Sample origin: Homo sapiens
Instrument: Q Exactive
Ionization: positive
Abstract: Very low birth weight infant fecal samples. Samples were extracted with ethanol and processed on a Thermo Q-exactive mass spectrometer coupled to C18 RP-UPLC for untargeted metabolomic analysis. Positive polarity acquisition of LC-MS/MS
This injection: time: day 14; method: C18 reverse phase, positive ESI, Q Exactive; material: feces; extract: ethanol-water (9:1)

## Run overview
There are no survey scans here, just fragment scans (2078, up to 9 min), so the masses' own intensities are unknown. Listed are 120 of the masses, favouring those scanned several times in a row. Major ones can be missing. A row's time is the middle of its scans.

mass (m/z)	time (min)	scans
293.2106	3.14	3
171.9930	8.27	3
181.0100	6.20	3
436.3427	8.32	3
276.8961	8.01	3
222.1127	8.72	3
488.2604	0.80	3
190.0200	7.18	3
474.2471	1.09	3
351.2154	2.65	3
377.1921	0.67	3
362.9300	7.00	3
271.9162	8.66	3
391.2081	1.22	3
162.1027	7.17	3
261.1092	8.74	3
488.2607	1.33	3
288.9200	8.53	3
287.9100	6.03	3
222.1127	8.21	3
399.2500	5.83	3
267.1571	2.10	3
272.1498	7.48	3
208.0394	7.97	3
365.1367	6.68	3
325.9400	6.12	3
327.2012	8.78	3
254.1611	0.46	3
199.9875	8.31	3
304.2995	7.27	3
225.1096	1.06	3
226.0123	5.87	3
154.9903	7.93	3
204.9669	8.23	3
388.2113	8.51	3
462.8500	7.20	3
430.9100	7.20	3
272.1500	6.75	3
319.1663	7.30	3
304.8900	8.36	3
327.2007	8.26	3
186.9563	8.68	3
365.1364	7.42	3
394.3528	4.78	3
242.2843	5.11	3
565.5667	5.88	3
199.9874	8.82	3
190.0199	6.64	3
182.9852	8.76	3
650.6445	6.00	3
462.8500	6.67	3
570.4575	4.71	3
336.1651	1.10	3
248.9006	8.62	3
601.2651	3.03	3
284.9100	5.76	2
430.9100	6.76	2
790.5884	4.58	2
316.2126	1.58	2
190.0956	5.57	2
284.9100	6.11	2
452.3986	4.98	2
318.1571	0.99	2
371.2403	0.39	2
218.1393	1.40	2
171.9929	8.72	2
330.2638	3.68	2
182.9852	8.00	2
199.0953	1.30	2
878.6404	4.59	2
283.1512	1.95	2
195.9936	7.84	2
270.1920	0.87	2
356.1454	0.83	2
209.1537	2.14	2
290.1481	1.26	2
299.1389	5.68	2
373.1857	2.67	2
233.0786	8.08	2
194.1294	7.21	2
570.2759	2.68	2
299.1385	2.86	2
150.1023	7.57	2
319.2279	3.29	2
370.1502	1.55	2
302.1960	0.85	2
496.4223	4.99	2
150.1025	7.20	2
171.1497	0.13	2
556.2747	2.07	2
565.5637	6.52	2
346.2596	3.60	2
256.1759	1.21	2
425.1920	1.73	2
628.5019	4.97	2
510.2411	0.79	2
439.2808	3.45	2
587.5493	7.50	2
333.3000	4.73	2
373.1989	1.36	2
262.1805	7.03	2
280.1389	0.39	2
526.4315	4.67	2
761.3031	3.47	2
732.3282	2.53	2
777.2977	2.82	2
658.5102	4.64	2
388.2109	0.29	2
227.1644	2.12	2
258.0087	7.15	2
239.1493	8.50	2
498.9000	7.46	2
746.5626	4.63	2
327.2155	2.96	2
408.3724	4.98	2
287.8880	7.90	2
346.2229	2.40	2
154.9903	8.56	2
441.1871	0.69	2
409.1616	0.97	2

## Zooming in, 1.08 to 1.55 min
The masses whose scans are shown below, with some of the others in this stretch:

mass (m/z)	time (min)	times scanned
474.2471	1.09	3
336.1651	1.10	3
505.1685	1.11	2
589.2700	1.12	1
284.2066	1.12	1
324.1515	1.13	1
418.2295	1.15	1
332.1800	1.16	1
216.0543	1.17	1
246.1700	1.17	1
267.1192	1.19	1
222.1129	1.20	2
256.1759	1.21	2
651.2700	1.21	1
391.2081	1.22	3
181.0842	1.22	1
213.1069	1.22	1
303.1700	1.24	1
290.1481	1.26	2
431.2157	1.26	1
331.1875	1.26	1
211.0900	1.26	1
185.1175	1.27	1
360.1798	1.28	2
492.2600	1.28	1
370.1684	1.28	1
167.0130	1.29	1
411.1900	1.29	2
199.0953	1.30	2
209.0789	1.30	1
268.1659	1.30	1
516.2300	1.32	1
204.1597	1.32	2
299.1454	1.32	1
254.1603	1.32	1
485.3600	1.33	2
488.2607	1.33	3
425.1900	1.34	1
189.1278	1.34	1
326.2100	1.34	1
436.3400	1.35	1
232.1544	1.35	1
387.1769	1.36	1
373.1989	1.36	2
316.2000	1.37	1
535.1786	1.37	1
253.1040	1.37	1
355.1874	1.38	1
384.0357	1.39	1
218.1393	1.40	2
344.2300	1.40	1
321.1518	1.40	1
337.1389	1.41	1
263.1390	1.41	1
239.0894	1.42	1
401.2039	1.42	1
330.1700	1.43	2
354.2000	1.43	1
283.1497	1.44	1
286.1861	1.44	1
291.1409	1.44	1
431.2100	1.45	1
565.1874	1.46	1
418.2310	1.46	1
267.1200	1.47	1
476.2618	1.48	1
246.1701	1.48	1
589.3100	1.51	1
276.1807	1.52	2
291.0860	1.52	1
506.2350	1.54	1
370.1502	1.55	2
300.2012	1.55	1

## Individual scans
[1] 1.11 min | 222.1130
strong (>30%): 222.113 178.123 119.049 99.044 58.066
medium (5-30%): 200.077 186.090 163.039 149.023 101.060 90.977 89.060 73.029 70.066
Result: Ion C12H16NO3+, likely [M+H]+ of C12H15NO3; structure open.
Fragment ions: 58.066 C3H8N+; 70.066 C4H8N+; 73.029 C3H5O2+; 99.044 C5H7O2+; 101.060 C5H9O2+; 119.049 C8H7O+; 149.023 C8H5O3+; 163.039 C9H7O3+; 178.123 C11H16NO+; 222.113 precursor

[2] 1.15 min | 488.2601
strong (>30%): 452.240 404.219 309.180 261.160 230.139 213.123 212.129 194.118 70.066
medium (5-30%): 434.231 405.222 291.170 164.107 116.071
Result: Ion C22H38N3O9+, likely [M+H]+ of C22H37N3O9; structure open.
Fragment ions: 70.066 C4H8N+; 116.071 C5H10NO2+; 164.107 C10H14NO+; 194.118 C11H16NO2+; 212.129 C11H18NO3+; 213.123 C10H17N2O3+; 230.139 C11H20NO4+; 261.160 C15H21N2O2+; 291.170 C16H23N2O3+; 309.180 C16H25N2O4+; 404.219 C21H30N3O5+; 434.231 C22H32N3O6+; 452.240 C22H34N3O7+
Chance of each structure for C22H37N3O9 [M+H]+: CC(C)CC(NCC(=O)C(O)C(O)C(O)CO)C(=O)N1CCCC1C(=O)N1CCCC1C(=O)O (in silico), p=0.09; CCC(C)C(NCC(=O)C(O)C(O)C(O)CO)C(=O)N1CCCC1C(=O)N1CCCC1C(=O)O (in silico), p=0.05; something else, p=0.86

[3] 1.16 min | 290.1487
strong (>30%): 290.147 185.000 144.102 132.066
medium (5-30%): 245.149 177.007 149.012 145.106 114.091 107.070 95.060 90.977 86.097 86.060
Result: Fragments with one fitting formula: 132.066 C5H10NO3+, 107.070 C4H11O3+, 95.060 C5H7N2+, 86.097 C5H12N+, 86.060 C4H8NO+. Often a marker: 86.097 (leucine or isoleucine immonium); isomers are possible.

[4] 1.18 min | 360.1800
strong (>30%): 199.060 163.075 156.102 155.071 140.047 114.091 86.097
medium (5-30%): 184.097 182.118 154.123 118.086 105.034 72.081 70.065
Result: Ion formula probably C20H26NO5+.
Fragment ions: 70.065 C4H8N+; 72.081 C4H10N+; 86.097 C5H12N+; 105.034 C7H5O+; 114.091 C6H12NO+; 118.086 C5H12NO2+; 140.047 C7H8O3+•; 154.123 C9H16NO+; 155.071 C8H11O3+; 156.102 C8H14NO2+; 163.075 C10H11O2+; 182.118 C10H16NO2+; 184.097 C9H14NO3+; 199.060 C9H11O5+

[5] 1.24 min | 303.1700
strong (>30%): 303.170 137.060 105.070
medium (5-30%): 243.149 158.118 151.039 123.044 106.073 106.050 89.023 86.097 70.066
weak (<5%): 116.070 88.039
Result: Composition C17H23N2O3+; not identified further.
Fragment ions: 70.066 C4H8N+; 86.097 C5H12N+; 89.023 C3H5O3+; 105.070 C8H9+; 106.050 C3H8NO3+; 123.044 C7H7O2+; 137.060 C8H9O2+; 151.039 C8H7O3+; 158.118 C8H16NO2+; 243.149 C15H19N2O+; 303.170 precursor

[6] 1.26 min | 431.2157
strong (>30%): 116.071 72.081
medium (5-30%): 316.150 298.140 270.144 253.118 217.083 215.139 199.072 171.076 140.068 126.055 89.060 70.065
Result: Ion C18H31N4O8+, likely [M+H]+ of C18H30N4O8; structure open.
Fragment ions: 70.065 C4H8N+; 72.081 C4H10N+; 89.060 C4H9O2+; 116.071 C5H10NO2+; 126.055 C6H8NO2+; 171.076 C7H11N2O3+; 199.072 C8H11N2O4+; 215.139 C10H19N2O3+; 217.083 C8H13N2O5+; 253.118 C12H17N2O4+; 270.144 C12H20N3O4+; 298.140 C13H20N3O5+; 316.150 C13H22N3O6+

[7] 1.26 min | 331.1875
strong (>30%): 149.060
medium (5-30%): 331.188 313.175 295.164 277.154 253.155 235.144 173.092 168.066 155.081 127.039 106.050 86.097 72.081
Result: Tentative formulas, best first: C15H27N2O6+ 0.85. The first would be C15H26N2O6 as [M+H]+. Under C15H27N2O6+: peaks explained: 313.175 C15H25N2O5+, 295.164 C15H23N2O4+, 277.154 C15H21N2O3+, 253.155 C13H21N2O3+, 235.144 C13H19N2O2+, 173.092 C7H13N2O3+, 168.066 C8H10NO3+, 155.081 C7H11N2O2+, 149.060 C9H9O2+, 127.039 C6H7O3+, 106.050 C3H8NO3+, 86.097 C5H12N+, 72.081 C4H10N+.

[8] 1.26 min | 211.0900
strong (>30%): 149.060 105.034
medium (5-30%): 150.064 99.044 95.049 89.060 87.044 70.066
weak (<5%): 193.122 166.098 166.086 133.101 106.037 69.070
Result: Fragments with one fitting formula: 70.066 C4H8N+.

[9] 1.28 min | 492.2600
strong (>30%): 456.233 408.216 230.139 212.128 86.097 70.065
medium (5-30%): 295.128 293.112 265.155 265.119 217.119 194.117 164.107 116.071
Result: Fragments with one fitting formula: 116.071 C5H10NO2+, 86.097 C5H12N+, 70.065 C4H8N+. Often a marker: 86.097 (leucine or isoleucine immonium), 70.065 (proline immonium); isomers are possible.

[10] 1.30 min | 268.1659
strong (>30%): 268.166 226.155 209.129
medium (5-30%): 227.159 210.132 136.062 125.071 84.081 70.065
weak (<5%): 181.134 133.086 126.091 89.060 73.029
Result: Ion C13H22N3O3+, likely [M+H]+ of C13H21N3O3; structure open. Class: Carboxylic acids and derivatives.
Fragment ions: 70.065 C4H8N+; 84.081 C5H10N+; 125.071 C6H9N2O+; 209.129 C11H17N2O2+; 226.155 C11H20N3O2+; 268.166 precursor
Chance of each structure for C13H21N3O3 [M+H]+: CC(=O)NCCCCC1NC(=O)C2CCCN2C1=O (in silico), p=0.21; something else, p=0.79

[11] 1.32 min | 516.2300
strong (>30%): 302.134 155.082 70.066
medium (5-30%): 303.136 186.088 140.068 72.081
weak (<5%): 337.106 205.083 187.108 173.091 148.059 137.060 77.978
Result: Fragments with one fitting formula: 72.081 C4H10N+, 70.066 C4H8N+. Often a marker: 70.066 (proline immonium); isomers are possible.

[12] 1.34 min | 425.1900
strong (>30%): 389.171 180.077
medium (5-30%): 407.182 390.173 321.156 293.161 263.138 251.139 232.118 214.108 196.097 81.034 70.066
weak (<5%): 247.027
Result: Fragments with one fitting formula: 81.034 C5H5O+, 70.066 C4H8N+. Often a marker: 70.066 (proline immonium); isomers are possible.

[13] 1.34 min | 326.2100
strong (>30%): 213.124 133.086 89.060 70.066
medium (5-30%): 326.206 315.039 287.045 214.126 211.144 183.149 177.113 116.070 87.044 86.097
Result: Ion C16H28N3O4+, likely [M+H]+ of C16H27N3O4; structure open.
Fragment ions: 70.066 C4H8N+; 86.097 C5H12N+; 87.044 C4H7O2+; 116.070 C5H10NO2+; 183.149 C10H19N2O+; 211.144 C11H19N2O2+; 213.124 C10H17N2O3+; 326.206 precursor
Chance of each structure for C16H27N3O4 [M+H]+: Ile-Pro-Pro, CCC(C)C(N)C(=O)N1CCCC1C(=O)N1CCCC1C(=O)O, p=0.18; Leu-Pro-Pro, CC(C)CC(N)C(=O)N1CCCC1C(=O)N1CCCC1C(=O)O, p=0.11; something else, p=0.71

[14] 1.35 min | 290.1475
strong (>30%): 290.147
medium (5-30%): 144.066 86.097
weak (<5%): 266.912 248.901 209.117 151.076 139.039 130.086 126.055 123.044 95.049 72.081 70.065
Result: Appears at about the same time as scan 10, and together they fit one molecule, C13H21N3O3, as [M+H]+ there and [M+Na]+ here. That would make the ion C13H21N3NaO3+.
Fragment ions: 70.065 C4H8N+; 72.081 C4H10N+; 86.097 C5H12N+; 95.049 C6H7O+; 123.044 C7H7O2+; 126.055 C6H8NO2+; 130.086 C6H12NO2+; 139.039 C7H7O3+; 144.066 C6H10NO3+; 151.076 C9H11O2+; 209.117 C12H17O3+; 290.147 precursor

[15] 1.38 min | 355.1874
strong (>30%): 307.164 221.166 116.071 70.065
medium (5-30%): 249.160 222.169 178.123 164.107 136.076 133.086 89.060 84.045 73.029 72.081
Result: Ion formula probably C17H27N2O6+. Another ion of the same compound would help confirm this.
Fragment ions: 70.065 C4H8N+; 72.081 C4H10N+; 73.029 C3H5O2+; 84.045 C4H6NO+; 89.060 C4H9O2+; 116.071 C5H10NO2+; 133.086 C6H13O3+; 136.076 C8H10NO+; 164.107 C10H14NO+; 178.123 C11H16NO+; 221.166 C13H21N2O+; 249.160 C14H21N2O2+; 307.164 C16H23N2O4+

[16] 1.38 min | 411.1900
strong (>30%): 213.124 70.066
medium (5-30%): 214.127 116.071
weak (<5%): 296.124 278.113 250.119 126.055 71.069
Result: Fragments with one fitting formula: 116.071 C5H10NO2+, 70.066 C4H8N+. Often a marker: 70.066 (proline immonium); isomers are possible.

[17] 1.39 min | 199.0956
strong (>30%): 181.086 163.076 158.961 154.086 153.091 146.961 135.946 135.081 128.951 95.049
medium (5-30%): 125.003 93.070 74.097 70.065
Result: Mass differences fit H2O to 181.086, 2 H2O to 163.076, CH2O2 to 153.091, CH2O2 + H2O to 135.081. Fragments with one fitting formula: 93.070 C7H9+, 70.065 C4H8N+. Often a marker: 70.065 (proline immonium); isomers are possible.

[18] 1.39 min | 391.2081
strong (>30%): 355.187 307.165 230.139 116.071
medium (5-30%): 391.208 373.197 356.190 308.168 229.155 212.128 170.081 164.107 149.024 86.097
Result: Ion C17H31N2O8+, likely [M+H]+ of C17H30N2O8; structure open. Class: Carboxylic acids and derivatives.
Fragment ions: 86.097 C5H12N+; 116.071 C5H10NO2+; 149.024 C8H5O3+; 164.107 C10H14NO+; 170.081 C8H12NO3+; 212.128 C11H18NO3+; 229.155 C11H21N2O3+; 230.139 C11H20NO4+; 307.165 C16H23N2O4+; 355.187 C17H27N2O6+; 373.197 C17H29N2O7+; 391.208 precursor
Chance of each structure for C17H30N2O8 [M+H]+: CC(C)CC(NCC(=O)C(O)C(O)C(O)CO)C(=O)N1CCCC1C(=O)O (in silico), p=0.15; something else, p=0.85

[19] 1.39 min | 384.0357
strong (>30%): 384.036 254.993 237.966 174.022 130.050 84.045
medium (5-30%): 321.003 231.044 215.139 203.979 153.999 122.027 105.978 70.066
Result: Ion formula probably C11H18N3O6S3+.
Fragment ions: 70.066 C4H8N+; 84.045 C4H6NO+; 122.027 C3H8NO2S+; 130.050 C5H8NO3+; 153.999 C3H8NO2S2+; 174.022 C6H8NO3S+; 203.979 C6H6NO3S2+; 231.044 C8H11N2O4S+; 237.966 C6H8NO3S3+; 254.993 C6H11N2O3S3+; 321.003 C10H13N2O4S3+; 384.036 precursor
Chance of each structure for C11H19N3O7S3 [M+H-H2O]+: NC(CCC(=O)NC(CSSSCC(N)C(=O)O)C(=O)O)C(=O)O (in silico), p=0.09; NC(CSSSCC(N)C(=O)NC(CCC(=O)O)C(=O)O)C(=O)O (in silico), p=0.08; something else, p=0.83

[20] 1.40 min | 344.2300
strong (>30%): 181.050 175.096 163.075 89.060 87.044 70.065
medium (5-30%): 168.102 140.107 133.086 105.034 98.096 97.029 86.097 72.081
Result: Composition C14H34NO8+; not identified further.
Fragment ions: 87.044 C4H7O2+; 89.060 C4H9O2+; 97.029 C5H5O2+; 105.034 C7H5O+; 133.086 C6H13O3+; 163.075 C10H11O2+; 168.102 C9H14NO2+; 175.096 C8H15O4+

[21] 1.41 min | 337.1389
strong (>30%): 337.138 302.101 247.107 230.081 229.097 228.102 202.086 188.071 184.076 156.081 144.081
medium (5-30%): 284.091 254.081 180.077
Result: Mass differences fit H2O + NH3 to 302.101. Tentative formulas, best first: C16H21N2O6+ 0.86. The first would be C16H20N2O6 as [M+H]+. Under C16H21N2O6+: assigned product ions: 302.101 C16H16NO5+, 284.091 C16H14NO4+, 254.081 C15H12NO3+, 247.107 C13H15N2O3+, 230.081 C13H12NO3+, 229.097 C13H13N2O2+, 228.102 C14H14NO2+, 202.086 C12H12NO2+, 188.071 C11H10NO2+, 184.076 C12H10NO+, 156.081 C11H10N+, 144.081 C10H10N+.

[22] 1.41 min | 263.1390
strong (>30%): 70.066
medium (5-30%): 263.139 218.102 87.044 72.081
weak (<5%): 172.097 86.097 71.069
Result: Ion C14H19N2O3+, likely [M+H]+ of C14H18N2O3; structure open.
Fragment ions: 70.066 C4H8N+; 72.081 C4H10N+; 87.044 C4H7O2+; 172.097 C8H14NO3+; 263.139 precursor
Chance of each structure for C14H18N2O3 [M+H]+: Prolylyphenylalanine, O=C(O)C(Cc1ccccc1)NC(=O)C1CCCN1, p=0.36; something else, p=0.64

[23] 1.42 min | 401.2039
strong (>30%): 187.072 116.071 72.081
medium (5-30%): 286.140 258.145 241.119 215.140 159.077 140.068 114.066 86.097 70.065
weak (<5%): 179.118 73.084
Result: Ion C17H29N4O7+, likely [M+H]+ of C17H28N4O7; structure open.
Fragment ions: 70.065 C4H8N+; 72.081 C4H10N+; 86.097 C5H12N+; 114.066 C4H8N3O+; 116.071 C5H10NO2+; 159.077 C6H11N2O3+; 187.072 C7H11N2O4+; 215.140 C10H19N2O3+; 241.119 C11H17N2O4+; 258.145 C11H20N3O4+; 286.140 C12H20N3O5+

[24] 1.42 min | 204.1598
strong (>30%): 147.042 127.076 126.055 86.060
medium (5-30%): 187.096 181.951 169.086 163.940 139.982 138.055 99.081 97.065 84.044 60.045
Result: Ion formula probably C10H22NO3+. Much of the strong signal is not assigned to this ion.

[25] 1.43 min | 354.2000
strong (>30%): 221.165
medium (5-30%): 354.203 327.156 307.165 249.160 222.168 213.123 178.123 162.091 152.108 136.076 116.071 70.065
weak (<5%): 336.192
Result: Ion formula probably C17H28N3O5+.
Fragment ions: 70.065 C4H8N+; 116.071 C5H10NO2+; 136.076 C8H10NO+; 152.108 C9H14NO+; 162.091 C10H12NO+; 178.123 C11H16NO+; 213.123 C10H17N2O3+; 221.165 C13H21N2O+; 249.160 C14H21N2O2+; 307.165 C16H23N2O4+; 336.192 C17H26N3O4+; 354.203 precursor

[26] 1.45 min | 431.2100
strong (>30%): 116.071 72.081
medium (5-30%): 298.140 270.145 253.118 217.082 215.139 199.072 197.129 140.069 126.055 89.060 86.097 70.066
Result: Fragments with one fitting formula: 116.071 C5H10NO2+, 89.060 C4H9O2+, 86.097 C5H12N+, 72.081 C4H10N+, 70.066 C4H8N+.

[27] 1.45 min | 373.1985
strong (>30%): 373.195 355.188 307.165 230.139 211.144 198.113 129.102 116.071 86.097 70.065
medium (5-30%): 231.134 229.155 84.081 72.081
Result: Ion C17H29N2O7+, likely [M+H]+ of C17H28N2O7; structure open. Class: Carboxylic acids and derivatives.
Fragment ions: 70.065 C4H8N+; 72.081 C4H10N+; 84.081 C5H10N+; 86.097 C5H12N+; 116.071 C5H10NO2+; 129.102 C6H13N2O+; 198.113 C10H16NO3+; 211.144 C11H19N2O2+; 229.155 C11H21N2O3+; 230.139 C11H20NO4+; 231.134 C10H19N2O4+; 307.165 C16H23N2O4+; 355.188 C17H27N2O6+; 373.195 precursor

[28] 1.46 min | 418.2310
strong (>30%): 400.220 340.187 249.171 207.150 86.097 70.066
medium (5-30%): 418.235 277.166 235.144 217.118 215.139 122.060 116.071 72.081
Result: Mass differences fit H2O to 400.220. Fragments with one fitting formula: 116.071 C5H10NO2+, 86.097 C5H12N+, 72.081 C4H10N+, 70.066 C4H8N+. Often a marker: 86.097 (leucine or isoleucine immonium), 70.066 (proline immonium); isomers are possible.

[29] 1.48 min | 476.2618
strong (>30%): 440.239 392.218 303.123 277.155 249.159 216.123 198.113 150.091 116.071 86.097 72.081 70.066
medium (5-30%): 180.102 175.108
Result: Ion C21H38N3O9+, likely [M+H]+ of C21H37N3O9; structure open. Class: Carboxylic acids and derivatives.
Fragment ions: 70.066 C4H8N+; 72.081 C4H10N+; 86.097 C5H12N+; 116.071 C5H10NO2+; 150.091 C9H12NO+; 175.108 C7H15N2O3+; 180.102 C10H14NO2+; 198.113 C10H16NO3+; 216.123 C10H18NO4+; 249.159 C14H21N2O2+; 392.218 C20H30N3O5+; 440.239 C21H34N3O7+

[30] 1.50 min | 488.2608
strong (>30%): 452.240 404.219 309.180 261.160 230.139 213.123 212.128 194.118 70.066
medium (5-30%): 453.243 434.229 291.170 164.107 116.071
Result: Ion C22H38N3O9+, likely [M+H]+ of C22H37N3O9; structure open.
Fragment ions: 70.066 C4H8N+; 116.071 C5H10NO2+; 164.107 C10H14NO+; 194.118 C11H16NO2+; 212.128 C11H18NO3+; 213.123 C10H17N2O3+; 230.139 C11H20NO4+; 261.160 C15H21N2O2+; 291.170 C16H23N2O3+; 309.180 C16H25N2O4+; 404.219 C21H30N3O5+; 434.229 C22H32N3O6+; 452.240 C22H34N3O7+
Chance of each structure for C22H37N3O9 [M+H]+: CC(C)CC(NCC(=O)C(O)C(O)C(O)CO)C(=O)N1CCCC1C(=O)N1CCCC1C(=O)O (in silico), p=0.09; CCC(C)C(NCC(=O)C(O)C(O)C(O)CO)C(=O)N1CCCC1C(=O)N1CCCC1C(=O)O (in silico), p=0.05; something else, p=0.86

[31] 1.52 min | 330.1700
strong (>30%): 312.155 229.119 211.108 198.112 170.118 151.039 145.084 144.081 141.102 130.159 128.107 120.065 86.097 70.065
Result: Ion C19H24NO4+, likely [M+H]+ of C19H23NO4; structure open.
Fragment ions: 70.065 C4H8N+; 86.097 C5H12N+; 120.065 C4H10NO3+; 128.107 C7H14NO+; 144.081 C10H10N+; 151.039 C8H7O3+; 170.118 C9H16NO2+; 198.112 C10H16NO3+
Chance of each structure for C19H23NO4 [M+H]+: Naloxol, C=CCN1CCC23c4c5ccc(O)c4OC2C(O)CCC3(O)C1C5, p=0.21; something else, p=0.79

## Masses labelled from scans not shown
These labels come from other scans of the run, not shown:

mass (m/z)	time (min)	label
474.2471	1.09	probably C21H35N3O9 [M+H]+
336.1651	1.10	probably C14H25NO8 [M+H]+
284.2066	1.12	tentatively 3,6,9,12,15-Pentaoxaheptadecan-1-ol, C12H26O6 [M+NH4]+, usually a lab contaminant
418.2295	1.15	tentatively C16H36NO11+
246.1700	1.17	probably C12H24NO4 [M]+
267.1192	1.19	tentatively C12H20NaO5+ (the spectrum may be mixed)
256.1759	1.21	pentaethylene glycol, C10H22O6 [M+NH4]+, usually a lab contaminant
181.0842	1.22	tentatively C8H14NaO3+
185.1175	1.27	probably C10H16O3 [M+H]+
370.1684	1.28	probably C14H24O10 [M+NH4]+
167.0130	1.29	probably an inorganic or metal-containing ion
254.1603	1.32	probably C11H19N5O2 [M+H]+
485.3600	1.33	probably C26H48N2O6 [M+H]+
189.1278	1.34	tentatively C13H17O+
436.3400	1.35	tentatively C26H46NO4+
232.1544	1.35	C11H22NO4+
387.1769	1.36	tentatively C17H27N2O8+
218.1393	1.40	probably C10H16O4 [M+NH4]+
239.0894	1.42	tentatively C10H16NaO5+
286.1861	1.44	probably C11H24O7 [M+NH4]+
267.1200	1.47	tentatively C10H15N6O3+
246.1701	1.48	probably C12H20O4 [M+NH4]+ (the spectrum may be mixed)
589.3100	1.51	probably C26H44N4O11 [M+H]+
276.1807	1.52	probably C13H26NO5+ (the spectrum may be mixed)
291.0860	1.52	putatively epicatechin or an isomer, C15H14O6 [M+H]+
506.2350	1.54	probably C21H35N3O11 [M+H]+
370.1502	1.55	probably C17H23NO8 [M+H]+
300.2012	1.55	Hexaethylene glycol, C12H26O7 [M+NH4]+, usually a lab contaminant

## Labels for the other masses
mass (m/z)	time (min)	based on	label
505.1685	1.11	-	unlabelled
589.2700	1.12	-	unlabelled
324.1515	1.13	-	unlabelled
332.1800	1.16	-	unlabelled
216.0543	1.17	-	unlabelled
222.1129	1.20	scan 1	probably C12H15NO3 [M+H]+
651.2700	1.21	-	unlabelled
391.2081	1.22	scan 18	probably C17H30N2O8 [M+H]+
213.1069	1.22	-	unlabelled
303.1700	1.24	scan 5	C17H23N2O3+
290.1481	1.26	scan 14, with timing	probably [M+Na]+ of the molecule that gives 268.1659 (C13H21N3O3)
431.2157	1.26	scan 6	probably C18H30N4O8 [M+H]+
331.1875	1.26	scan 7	unlabelled
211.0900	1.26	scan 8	unlabelled
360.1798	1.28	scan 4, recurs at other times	tentatively C20H26NO5+ (perhaps background, or a peak's tail)
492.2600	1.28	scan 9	unlabelled
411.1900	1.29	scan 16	unlabelled
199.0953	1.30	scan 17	unlabelled
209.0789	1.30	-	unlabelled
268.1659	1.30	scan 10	probably C13H21N3O3 [M+H]+
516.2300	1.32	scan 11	unlabelled
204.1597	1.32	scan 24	tentatively C10H22NO3+ (the spectrum may be mixed)
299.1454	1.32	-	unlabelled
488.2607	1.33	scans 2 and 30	probably C22H37N3O9 [M+H]+
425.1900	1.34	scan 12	unlabelled
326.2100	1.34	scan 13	probably C16H27N3O4 [M+H]+
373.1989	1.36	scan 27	probably C17H28N2O7 [M+H]+
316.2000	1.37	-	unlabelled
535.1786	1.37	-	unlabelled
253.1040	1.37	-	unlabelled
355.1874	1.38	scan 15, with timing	probably [M+H-H2O]+ of the molecule that gives 373.1989 (C17H28N2O7)
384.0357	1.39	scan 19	tentatively C11H18N3O6S3+
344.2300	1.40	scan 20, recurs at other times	C14H34NO8+ (perhaps background, or a peak's tail)
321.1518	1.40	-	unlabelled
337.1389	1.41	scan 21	unlabelled
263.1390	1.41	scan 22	probably C14H18N2O3 [M+H]+
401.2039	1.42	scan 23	probably C17H28N4O7 [M+H]+
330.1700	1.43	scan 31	probably C19H23NO4 [M+H]+
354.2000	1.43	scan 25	tentatively C17H28N3O5+
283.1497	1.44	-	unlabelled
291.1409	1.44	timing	probably [M+Na]+ of the molecule that gives 286.1861 (C11H24O7)
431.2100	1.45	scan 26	unlabelled
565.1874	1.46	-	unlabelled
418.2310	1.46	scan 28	unlabelled
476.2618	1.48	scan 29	probably C21H37N3O9 [M+H]+

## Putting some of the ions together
- At 1.30 min, 2 masses probably come from one molecule, C13H21N3O3: 268.1659 [M+H]+ and 290.1481 [M+Na]+.
- At 1.36 min, 2 masses probably come from one molecule, C17H28N2O7: 373.1989 [M+H]+ and 355.1874 [M+H-H2O]+.
- At 1.44 min, 2 masses probably come from one molecule, C11H24O7: 286.1861 [M+NH4]+ and 291.1409 [M+Na]+.